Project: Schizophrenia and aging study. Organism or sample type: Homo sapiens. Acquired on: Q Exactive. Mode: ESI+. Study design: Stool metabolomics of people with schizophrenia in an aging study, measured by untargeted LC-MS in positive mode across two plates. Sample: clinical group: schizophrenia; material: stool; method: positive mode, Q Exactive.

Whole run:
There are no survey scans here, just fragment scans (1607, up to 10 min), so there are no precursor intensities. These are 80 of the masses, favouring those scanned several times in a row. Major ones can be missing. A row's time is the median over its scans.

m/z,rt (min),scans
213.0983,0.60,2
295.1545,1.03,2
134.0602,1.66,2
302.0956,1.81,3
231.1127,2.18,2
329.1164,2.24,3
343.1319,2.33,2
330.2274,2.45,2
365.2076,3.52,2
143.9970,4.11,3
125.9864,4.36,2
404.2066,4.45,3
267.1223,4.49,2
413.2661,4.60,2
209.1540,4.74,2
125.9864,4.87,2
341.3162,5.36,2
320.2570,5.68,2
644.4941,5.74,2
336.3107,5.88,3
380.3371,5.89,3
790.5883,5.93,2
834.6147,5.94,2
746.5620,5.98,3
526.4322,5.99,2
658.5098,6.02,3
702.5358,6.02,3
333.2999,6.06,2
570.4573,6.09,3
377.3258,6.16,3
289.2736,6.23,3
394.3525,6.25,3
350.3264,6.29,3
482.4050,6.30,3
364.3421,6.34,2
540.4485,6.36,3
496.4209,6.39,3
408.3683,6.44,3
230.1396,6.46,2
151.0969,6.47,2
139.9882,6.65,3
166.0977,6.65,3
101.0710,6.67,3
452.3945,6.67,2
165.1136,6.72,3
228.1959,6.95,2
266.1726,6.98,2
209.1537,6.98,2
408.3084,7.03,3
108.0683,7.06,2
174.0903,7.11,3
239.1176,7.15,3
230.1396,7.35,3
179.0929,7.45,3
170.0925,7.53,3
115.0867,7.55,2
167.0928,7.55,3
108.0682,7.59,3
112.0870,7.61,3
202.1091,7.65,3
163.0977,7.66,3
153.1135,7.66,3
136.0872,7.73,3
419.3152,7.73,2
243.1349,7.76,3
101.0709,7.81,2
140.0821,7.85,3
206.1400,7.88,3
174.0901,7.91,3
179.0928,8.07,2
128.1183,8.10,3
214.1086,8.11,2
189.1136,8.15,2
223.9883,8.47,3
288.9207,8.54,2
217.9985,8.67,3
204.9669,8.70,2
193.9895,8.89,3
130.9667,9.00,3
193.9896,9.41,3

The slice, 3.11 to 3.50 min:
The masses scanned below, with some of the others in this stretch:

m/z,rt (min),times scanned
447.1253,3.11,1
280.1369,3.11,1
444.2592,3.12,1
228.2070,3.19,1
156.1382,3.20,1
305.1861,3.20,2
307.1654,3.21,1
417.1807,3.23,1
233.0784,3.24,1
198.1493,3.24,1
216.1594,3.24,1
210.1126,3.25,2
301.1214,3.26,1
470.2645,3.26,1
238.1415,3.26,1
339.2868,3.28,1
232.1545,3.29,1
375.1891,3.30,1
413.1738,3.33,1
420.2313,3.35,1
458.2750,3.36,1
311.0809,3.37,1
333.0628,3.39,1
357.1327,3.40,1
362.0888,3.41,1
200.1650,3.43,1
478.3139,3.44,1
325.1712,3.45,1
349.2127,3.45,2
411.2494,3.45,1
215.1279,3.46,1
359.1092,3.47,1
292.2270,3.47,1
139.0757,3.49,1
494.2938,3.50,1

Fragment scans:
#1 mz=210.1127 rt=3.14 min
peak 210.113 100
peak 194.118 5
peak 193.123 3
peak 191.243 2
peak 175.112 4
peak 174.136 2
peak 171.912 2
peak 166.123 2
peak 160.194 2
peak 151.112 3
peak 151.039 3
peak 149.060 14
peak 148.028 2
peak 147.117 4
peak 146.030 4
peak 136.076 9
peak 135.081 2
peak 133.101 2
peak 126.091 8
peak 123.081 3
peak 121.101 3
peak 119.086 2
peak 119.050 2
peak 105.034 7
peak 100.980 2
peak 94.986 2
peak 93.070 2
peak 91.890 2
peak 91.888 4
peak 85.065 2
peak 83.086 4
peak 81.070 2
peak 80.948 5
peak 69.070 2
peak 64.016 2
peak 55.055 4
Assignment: Ion C11H16NO3+, likely [M+H]+ of C11H15NO3; structure open.
Peak assignments:
  55.055 C4H7+
  69.070 C5H9+
  81.070 C6H9+
  83.086 C6H11+
  85.065 C5H9O+
  93.070 C7H9+
  105.034 C7H5O+
  119.050 C8H7O+ loss of C3H9NO2
  119.086 C9H11+ loss of C2H5NO3
  121.101 C9H13+ loss of C2H3NO3
  123.081 C8H11O+ loss of C3H5NO2
  126.091 C7H12NO+ loss of C4H4O2
  133.101 C10H13+ loss of CH3NO3
  135.081 C9H11O+ loss of C2H5NO2
  136.076 C8H10NO+ loss of C3H6O2
  149.060 C9H9O2+ loss of C2H7NO
  151.039 C8H7O3+ loss of C3H9N
  151.112 C10H15O+ loss of CHNO2
  166.123 C10H16NO+ loss of CO2
  210.113 C11H16NO3+ (precursor)

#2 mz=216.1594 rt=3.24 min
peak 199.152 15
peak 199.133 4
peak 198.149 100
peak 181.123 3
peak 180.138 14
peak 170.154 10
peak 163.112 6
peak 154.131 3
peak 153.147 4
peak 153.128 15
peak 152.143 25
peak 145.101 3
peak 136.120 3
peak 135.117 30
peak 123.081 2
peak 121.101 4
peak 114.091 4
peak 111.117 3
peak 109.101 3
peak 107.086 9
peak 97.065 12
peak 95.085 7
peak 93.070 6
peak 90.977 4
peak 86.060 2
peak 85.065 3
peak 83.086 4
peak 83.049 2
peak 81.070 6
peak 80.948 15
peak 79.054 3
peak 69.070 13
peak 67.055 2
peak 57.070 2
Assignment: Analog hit: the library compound | CCCC(C)CC(CN)CC(=O)O | [M+H]+ | delta +27.9949 | +CO. So [M+H]+ of C11H21NO3. Treat the relationship as a lead only.
Peak assignments:
  57.070 C4H9+
  67.055 C5H7+
  69.070 C5H9+
  79.054 C6H7+
  81.070 C6H9+
  83.049 C5H7O+
  83.086 C6H11+
  85.065 C5H9O+
  93.070 C7H9+
  95.085 C7H11+
  97.065 C6H9O+
  107.086 C8H11+
  109.101 C8H13+
  111.117 C8H15+
  123.081 C8H11O+
  135.117 C10H15+
  152.143 C10H18N+ loss of CH2O2 + H2O
  153.128 C10H17O+ loss of CH5NO2
  163.112 C11H15O+ loss of 2 H2O + NH3
  170.154 C10H20NO+ loss of CH2O2
  180.138 C11H18NO+ loss of 2 H2O
  181.123 C11H17O2+ loss of H2O + NH3
  198.149 C11H20NO2+ loss of H2O
  199.133 C11H19O3+ loss of NH3

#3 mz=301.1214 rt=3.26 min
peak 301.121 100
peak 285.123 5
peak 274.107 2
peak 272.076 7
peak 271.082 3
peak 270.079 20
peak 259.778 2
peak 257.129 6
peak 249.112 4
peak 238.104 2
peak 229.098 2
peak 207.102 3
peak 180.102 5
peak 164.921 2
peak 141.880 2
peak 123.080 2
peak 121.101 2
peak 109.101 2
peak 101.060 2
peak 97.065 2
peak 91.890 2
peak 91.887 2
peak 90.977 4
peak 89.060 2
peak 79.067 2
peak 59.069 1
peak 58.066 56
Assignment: Losses from the precursor: CH5N to 270.079. Small ions: 58.066 C3H8N+. Tentative formulas, best first: C13H21N2O4S+, score 0.33. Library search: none.

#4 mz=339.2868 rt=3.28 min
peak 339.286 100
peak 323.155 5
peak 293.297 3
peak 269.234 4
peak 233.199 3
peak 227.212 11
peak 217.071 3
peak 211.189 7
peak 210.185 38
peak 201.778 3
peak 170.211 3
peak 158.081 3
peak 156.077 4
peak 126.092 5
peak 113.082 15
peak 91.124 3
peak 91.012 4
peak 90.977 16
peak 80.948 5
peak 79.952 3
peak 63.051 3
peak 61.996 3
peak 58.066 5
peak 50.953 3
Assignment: Small ions: 126.092 C7H12NO+, 113.082 C4H9N4+. No confident formula. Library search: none.

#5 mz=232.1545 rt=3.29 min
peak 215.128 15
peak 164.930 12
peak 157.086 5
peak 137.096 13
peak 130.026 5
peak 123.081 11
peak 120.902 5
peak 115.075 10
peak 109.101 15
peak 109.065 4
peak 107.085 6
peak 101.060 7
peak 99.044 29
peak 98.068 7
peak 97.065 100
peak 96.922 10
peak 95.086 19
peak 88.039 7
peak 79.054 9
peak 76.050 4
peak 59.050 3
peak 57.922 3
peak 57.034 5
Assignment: Composition C11H22NO4+; not identified further.
Peak assignments:
  57.034 C3H5O+
  79.054 C6H7+
  95.086 C7H11+
  97.065 C6H9O+
  99.044 C5H7O2+
  101.060 C5H9O2+
  107.085 C8H11+
  109.065 C7H9O+
  109.101 C8H13+
  115.075 C6H11O2+
  123.081 C8H11O+
  137.096 C9H13O+
  157.086 C8H13O3+ loss of C3H9NO
  215.128 C11H19O4+ loss of NH3

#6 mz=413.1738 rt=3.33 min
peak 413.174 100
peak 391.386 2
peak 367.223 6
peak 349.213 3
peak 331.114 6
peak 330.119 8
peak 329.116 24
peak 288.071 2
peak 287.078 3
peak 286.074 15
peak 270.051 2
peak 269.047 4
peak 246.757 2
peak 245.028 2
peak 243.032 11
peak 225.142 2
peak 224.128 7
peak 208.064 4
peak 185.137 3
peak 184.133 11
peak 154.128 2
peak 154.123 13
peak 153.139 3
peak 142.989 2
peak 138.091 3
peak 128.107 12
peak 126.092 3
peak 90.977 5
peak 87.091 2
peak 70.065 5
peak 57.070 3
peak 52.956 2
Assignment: Small ions: 154.123 C9H16NO+, 153.139 C9H17N2+, 138.091 C8H12NO+, 128.107 C7H14NO+, 126.092 C7H12NO+, 87.091 C4H11N2+, 70.065 C4H8N+, 57.070 C4H9+. Tentative formulas, best first: C19H29N2O6S+, score 0.46; C22H26ClN4O2+, score 0.34. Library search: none.

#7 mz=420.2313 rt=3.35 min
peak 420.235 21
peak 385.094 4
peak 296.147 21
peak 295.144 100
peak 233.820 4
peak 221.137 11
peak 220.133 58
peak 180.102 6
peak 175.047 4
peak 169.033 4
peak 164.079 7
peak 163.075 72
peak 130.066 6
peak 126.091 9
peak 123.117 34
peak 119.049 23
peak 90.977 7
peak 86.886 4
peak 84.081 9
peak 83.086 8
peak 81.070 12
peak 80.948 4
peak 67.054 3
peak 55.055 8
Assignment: Small ions: 126.091 C7H12NO+, 123.117 C9H15+, 84.081 C5H10N+, 83.086 C6H11+, 81.070 C6H9+, 55.055 C4H7+. Tentative formulas, best first: C22H34N3O3S+, score 0.25. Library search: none.

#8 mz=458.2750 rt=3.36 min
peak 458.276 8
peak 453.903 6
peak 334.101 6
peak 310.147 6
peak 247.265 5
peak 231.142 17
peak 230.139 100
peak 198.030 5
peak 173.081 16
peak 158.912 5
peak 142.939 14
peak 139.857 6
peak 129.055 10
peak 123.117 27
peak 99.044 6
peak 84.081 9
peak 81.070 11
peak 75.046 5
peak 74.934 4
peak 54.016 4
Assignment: Ion C23H40NO8+, likely [M+H]+ of C23H39NO8; structure open. Class: Carboxylic acids and derivatives.
Possible structures for C23H39NO8 [M+H]+ (probability):
  22% CCOC(=O)CCC(=O)OCCN1C(C)(C)CC(OC(=O)CCC(=O)OCC)CC1(C)C (in silico)
  78% other
Peak assignments:
  81.070 C6H9+
  84.081 C5H10N+
  99.044 C5H7O2+
  123.117 C9H15+
  129.055 C6H9O3+
  173.081 C8H13O4+
  230.139 C11H20NO4+
  458.276 C23H40NO8+ (precursor)

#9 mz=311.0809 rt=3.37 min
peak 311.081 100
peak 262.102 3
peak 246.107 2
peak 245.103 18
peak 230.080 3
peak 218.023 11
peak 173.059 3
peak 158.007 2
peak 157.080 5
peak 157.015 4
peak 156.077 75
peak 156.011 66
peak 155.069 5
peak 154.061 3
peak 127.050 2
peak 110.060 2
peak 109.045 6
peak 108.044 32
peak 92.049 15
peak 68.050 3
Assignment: [M+H]+ of Sulfadimethoxine (C12H14N4O4S); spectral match. COc1cc(NS(=O)(=O)c2ccc(N)cc2)nc(OC)n1 The spectrum does not separate it from Sulfadoxine (COc1ncnc(NS(=O)(=O)c2ccc(N)cc2)c1OC). (Benzene and substituted derivatives).
Peak assignments:
  92.049 C6H6N+
  108.044 C6H6NO+
  110.060 C6H8NO+
  127.050 C5H7N2O2+
  154.061 C6H8N3O2+
  156.011 C6H6NO2S+
  156.077 C6H10N3O2+
  218.023 C6H8N3O4S+ loss of C6H7N
  245.103 C12H13N4O2+ loss of H2O2S
  311.081 C12H15N4O4S+ (precursor)

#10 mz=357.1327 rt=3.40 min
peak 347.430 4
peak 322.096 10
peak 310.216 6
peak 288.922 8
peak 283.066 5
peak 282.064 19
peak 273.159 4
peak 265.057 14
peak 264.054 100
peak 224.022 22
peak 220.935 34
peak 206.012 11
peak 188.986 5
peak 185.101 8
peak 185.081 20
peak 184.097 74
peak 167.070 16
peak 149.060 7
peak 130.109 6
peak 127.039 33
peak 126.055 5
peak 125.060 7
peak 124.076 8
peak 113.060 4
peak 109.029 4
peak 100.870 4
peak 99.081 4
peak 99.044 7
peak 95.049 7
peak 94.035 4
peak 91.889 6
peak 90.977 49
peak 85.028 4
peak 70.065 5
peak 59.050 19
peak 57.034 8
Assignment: Likely topiramate, CC1(C)OC2COC3(COS(N)(=O)=O)OC(C)(C)OC3C2O1 or a close isomer (C12H21NO8S, [M+NH4]+). Class: Dioxolopyrans.
Peak assignments:
  57.034 C3H5O+
  59.050 C3H7O+
  70.065 C4H8N+
  85.028 C4H5O2+
  95.049 C6H7O+
  99.044 C5H7O2+
  99.081 C6H11O+
  109.029 C6H5O2+
  113.060 C6H9O2+
  124.076 C7H10NO+
  125.060 C7H9O2+
  126.055 C6H8NO2+
  127.039 C6H7O3+
  149.060 C9H9O2+
  167.070 C9H11O3+
  184.097 C9H14NO3+
  185.081 C9H13O4+
  188.986 C6H5O5S+
  224.022 C6H10NO6S+
  264.054 C9H14NO6S+
  282.064 C9H16NO7S+ loss of C3H9NO
  322.096 C12H20NO7S+ loss of H2O + NH3

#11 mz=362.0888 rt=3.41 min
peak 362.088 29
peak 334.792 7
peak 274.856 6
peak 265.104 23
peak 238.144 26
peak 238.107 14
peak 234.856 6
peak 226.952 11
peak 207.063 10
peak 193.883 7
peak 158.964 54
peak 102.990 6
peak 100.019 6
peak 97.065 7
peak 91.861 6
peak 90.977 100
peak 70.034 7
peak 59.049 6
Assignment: Elutes with scan 10, and the two masses fit one molecule, C12H21NO8S, as [M+NH4]+ there and [M+Na]+ here. That would make the ion C12H21NNaO8S+.

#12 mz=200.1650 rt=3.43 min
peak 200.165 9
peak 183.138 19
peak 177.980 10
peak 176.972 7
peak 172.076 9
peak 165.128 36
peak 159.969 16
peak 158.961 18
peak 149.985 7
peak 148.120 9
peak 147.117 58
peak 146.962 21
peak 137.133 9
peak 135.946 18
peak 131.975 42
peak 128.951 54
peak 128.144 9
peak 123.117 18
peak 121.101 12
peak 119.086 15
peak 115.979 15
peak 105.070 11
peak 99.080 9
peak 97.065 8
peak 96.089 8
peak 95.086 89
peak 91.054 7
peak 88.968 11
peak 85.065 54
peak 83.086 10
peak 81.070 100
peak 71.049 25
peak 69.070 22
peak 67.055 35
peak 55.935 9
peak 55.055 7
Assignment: Composition C11H22NO2+; not identified further.
Peak assignments:
  55.055 C4H7+
  67.055 C5H7+
  69.070 C5H9+
  71.049 C4H7O+
  81.070 C6H9+
  83.086 C6H11+
  85.065 C5H9O+
  91.054 C7H7+
  95.086 C7H11+
  97.065 C6H9O+
  99.080 C6H11O+
  105.070 C8H9+
  119.086 C9H11+
  121.101 C9H13+
  123.117 C9H15+ loss of C2H7NO2
  137.133 C10H17+ loss of CH5NO2
  147.117 C11H15+ loss of 2 H2O + NH3
  165.128 C11H17O+ loss of H2O + NH3
  183.138 C11H19O2+ loss of NH3
  200.165 C11H22NO2+ (precursor)

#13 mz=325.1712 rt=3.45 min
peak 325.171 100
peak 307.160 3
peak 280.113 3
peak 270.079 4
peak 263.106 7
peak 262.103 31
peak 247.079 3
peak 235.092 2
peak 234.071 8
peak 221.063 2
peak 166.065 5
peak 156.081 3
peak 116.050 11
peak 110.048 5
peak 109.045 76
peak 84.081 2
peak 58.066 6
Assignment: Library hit: Citalopram; C20H21FN2O; [M+H]+; CN(C)CCCC1(c2ccc(F)cc2)OCc2cc(C#N)ccc21. (Benzenoids / Benzene and substituted derivatives).
Peak assignments:
  58.066 C3H8N+ dimethyliminium
  84.081 C5H10N+
  109.045 C7H6F+ fluorobenzyl
  116.050 C8H6N+
  156.081 C11H10N+
  166.065 C12H8N+
  235.092 C17H12F+ loss of C3H10N2O
  262.103 C18H13FN+
  280.113 C18H15FNO+ loss of C2H7N
  307.160 C20H20FN2+ loss of H2O
  325.171 C20H22FN2O+ (precursor)

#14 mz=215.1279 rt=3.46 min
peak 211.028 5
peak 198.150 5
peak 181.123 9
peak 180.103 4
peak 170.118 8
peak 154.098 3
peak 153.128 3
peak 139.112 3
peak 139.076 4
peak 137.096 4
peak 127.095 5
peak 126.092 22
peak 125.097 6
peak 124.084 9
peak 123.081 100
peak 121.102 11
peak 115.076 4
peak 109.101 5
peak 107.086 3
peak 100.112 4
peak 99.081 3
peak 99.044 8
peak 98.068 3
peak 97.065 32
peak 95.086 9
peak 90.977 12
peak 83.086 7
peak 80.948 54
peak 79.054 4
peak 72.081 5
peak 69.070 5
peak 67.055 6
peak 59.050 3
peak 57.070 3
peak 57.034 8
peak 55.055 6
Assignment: Ion C11H19O4+, likely [M+H]+ of C11H18O4; structure open.
Peak assignments:
  55.055 C4H7+
  57.034 C3H5O+
  67.055 C5H7+
  69.070 C5H9+
  83.086 C6H11+
  95.086 C7H11+
  97.065 C6H9O+
  99.044 C5H7O2+
  109.101 C8H13+
  121.102 C9H13+ loss of C2H6O4
  123.081 C8H11O+ loss of C3H8O3
  125.097 C8H13O+ loss of C3H6O3
  139.076 C8H11O2+ loss of C3H8O2

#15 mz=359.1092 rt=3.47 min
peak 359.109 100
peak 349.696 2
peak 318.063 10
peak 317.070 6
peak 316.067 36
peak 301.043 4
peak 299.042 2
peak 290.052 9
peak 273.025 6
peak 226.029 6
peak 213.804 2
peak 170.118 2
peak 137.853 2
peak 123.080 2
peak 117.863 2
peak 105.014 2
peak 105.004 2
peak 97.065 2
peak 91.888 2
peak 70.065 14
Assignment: Ion C18H20ClN4S+, likely [M+H]+ of C18H19ClN4S; structure open.
Peak assignments:
  70.065 C4H8N+
  226.029 C13H7ClN2+•
  273.025 C14H10ClN2S+ loss of C4H10N2
  290.052 C14H13ClN3S+ loss of C4H7N
  299.042 C16H12ClN2S+ loss of C2H8N2
  301.043 C15H12ClN3S+•
  316.067 C16H15ClN3S+ loss of C2H5N
  359.109 C18H20ClN4S+ (precursor)

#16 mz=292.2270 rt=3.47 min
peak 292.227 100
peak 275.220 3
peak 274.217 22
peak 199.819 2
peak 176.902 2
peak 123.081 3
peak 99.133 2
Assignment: Ion C18H30NO2+, likely [M+H]+ of C18H29NO2; structure open. A better scan would help confirm this.
Peak assignments:
  123.081 C8H11O+
  274.217 C18H28NO+ loss of H2O
  292.227 C18H30NO2+ (precursor)

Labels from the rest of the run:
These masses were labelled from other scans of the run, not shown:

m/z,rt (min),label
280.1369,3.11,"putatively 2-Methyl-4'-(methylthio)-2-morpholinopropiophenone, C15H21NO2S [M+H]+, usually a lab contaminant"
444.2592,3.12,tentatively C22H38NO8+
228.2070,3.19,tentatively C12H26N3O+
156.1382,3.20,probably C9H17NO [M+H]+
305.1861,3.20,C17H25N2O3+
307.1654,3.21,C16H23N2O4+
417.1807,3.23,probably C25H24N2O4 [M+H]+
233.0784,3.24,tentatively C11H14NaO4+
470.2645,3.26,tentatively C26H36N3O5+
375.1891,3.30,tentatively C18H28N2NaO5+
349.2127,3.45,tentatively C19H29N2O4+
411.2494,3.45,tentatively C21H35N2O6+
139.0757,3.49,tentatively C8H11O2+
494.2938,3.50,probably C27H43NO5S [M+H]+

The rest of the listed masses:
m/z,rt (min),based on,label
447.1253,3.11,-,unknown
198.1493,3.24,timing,probably [M+H-H2O]+ of the molecule that gives 216.1594 (C11H21NO3)
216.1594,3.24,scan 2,probably C11H21NO3 [M+H]+
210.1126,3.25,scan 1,probably C11H15NO3 [M+H]+
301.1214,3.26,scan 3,unknown
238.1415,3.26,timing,probably [M+Na]+ of the molecule that gives 216.1594 (C11H21NO3)
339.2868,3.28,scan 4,unknown
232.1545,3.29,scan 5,C11H22NO4+
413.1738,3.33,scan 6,unknown
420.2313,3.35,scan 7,unknown
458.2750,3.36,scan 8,probably C23H39NO8 [M+H]+
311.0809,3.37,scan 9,"putatively Sulfadimethoxine or an isomer, C12H14N4O4S [M+H]+, often an added standard"
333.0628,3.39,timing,"probably [M+Na]+ of the molecule that gives 311.0809 (putatively Sulfadimethoxine or an isomer), often an added standard"
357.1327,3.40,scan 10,"likely topiramate or an isomer, C12H21NO8S [M+NH4]+"
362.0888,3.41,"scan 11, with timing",probably [M+Na]+ of the molecule that gives 357.1327 (likely topiramate or an isomer)
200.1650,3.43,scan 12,C11H22NO2+
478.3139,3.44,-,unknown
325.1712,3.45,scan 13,"putatively Citalopram, C20H21FN2O [M+H]+"
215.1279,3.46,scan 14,probably C11H18O4 [M+H]+
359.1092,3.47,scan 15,probably C18H19ClN4S [M+H]+
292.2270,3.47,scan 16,probably C18H29NO2 [M+H]+

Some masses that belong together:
- At 3.24 min, 3 masses probably come from one molecule, C11H21NO3: 216.1594 [M+H]+, 238.1415 [M+Na]+ and 198.1493 [M+H-H2O]+.
- At 3.37 min, 2 masses probably come from one molecule, putatively Sulfadimethoxine or an isomer (C12H14N4O4S), often an added standard: 311.0809 [M+H]+ and 333.0628 [M+Na]+.
- At 3.40 min, 2 masses probably come from one molecule, likely topiramate or an isomer (C12H21NO8S): 357.1327 [M+NH4]+ and 362.0888 [M+Na]+.